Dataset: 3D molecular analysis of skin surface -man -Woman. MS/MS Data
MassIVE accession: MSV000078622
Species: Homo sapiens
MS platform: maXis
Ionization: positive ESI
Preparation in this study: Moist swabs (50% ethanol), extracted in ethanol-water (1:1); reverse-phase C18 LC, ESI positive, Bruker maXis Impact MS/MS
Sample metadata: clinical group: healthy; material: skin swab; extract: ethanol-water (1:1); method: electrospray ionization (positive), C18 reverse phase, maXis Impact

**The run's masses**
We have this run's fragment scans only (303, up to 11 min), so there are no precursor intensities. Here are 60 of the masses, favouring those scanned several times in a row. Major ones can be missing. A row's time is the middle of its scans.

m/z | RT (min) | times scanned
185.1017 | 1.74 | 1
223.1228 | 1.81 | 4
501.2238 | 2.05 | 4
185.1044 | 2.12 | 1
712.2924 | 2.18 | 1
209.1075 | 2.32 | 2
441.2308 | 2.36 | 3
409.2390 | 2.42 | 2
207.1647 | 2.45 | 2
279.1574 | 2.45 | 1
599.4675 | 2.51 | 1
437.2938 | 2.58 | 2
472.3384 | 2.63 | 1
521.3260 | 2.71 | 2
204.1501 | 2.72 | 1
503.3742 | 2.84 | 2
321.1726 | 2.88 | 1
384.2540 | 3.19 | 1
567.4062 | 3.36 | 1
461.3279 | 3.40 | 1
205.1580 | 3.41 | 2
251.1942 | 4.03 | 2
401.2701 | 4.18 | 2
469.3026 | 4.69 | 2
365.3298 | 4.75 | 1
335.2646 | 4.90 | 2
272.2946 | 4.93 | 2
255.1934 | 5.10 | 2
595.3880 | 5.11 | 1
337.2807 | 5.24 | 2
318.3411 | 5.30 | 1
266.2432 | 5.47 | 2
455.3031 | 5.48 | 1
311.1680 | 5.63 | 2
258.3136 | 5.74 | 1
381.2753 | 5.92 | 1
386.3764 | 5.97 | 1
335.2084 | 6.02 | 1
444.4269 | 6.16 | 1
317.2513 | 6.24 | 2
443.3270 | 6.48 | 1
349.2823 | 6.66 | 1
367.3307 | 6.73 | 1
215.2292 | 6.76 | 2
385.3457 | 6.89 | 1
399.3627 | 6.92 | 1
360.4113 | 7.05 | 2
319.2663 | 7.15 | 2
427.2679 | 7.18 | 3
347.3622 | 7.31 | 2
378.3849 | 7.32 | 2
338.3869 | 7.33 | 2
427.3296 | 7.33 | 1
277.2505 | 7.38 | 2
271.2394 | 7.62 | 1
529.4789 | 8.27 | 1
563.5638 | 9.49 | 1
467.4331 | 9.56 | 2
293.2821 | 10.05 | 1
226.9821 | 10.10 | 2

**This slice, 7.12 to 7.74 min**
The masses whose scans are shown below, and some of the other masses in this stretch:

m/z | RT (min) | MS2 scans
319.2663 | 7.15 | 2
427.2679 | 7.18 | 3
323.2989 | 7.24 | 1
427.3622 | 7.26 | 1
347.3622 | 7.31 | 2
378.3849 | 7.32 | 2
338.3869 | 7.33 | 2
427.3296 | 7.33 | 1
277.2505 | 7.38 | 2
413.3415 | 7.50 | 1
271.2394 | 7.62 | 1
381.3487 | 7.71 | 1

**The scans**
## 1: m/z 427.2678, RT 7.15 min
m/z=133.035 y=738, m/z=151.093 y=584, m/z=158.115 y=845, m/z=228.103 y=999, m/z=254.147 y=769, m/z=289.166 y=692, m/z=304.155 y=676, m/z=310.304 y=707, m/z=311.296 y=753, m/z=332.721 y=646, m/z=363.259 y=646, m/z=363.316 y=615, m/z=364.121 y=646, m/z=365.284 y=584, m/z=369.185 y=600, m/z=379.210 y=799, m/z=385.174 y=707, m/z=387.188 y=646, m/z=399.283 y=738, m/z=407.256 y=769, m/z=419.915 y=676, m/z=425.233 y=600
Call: Tentative composition C20H43O7S+. Another ion of the same compound would help confirm this.

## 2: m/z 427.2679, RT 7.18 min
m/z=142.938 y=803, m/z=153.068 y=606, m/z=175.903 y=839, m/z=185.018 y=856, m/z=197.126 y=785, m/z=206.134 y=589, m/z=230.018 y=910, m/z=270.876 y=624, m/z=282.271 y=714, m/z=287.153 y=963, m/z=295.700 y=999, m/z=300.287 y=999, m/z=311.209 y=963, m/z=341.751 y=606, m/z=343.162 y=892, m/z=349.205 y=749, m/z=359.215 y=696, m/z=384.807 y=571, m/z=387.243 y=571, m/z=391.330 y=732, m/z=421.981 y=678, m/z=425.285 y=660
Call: Tentative composition C20H43O7S+. Another ion of the same compound would help confirm this.

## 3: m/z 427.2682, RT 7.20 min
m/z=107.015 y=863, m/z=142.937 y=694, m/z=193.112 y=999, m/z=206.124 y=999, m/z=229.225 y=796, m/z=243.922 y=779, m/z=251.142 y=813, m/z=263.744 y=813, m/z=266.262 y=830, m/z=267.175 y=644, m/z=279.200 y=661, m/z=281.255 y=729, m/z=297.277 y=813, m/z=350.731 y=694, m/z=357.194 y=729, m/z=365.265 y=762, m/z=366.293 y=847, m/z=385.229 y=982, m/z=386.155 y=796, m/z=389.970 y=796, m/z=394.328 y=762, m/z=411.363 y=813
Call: Tentative composition C20H43O7S+. Another ion of the same compound would help confirm this.

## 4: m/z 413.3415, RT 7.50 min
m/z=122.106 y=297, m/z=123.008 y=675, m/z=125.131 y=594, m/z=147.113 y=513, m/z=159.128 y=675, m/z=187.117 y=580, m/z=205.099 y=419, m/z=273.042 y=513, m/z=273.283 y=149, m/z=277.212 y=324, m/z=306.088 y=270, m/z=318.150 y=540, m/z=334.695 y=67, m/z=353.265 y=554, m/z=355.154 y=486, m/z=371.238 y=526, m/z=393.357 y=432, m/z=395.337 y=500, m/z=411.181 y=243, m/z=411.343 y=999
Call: Tentative composition C28H45O2+.

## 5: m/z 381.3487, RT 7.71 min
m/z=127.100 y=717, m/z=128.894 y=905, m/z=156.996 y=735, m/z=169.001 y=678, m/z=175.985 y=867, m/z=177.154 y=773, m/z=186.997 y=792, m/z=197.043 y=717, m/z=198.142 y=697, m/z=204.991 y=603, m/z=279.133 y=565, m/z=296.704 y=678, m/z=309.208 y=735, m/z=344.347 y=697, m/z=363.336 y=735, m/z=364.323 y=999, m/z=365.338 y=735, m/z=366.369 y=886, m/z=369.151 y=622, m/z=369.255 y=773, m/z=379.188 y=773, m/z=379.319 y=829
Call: Tentative composition C23H45N2O2+. Some main peaks are unassigned, so the spectrum may be mixed.

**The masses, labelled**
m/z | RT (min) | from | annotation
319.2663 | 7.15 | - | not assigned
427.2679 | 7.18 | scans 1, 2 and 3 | tentatively C20H43O7S+
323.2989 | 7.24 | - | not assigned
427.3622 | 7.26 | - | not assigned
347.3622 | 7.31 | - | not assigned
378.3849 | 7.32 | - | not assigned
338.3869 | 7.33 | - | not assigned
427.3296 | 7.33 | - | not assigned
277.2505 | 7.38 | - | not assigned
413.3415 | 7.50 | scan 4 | tentatively C28H45O2+
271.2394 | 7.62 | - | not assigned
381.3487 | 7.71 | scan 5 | tentatively C23H45N2O2+ (the spectrum may be mixed)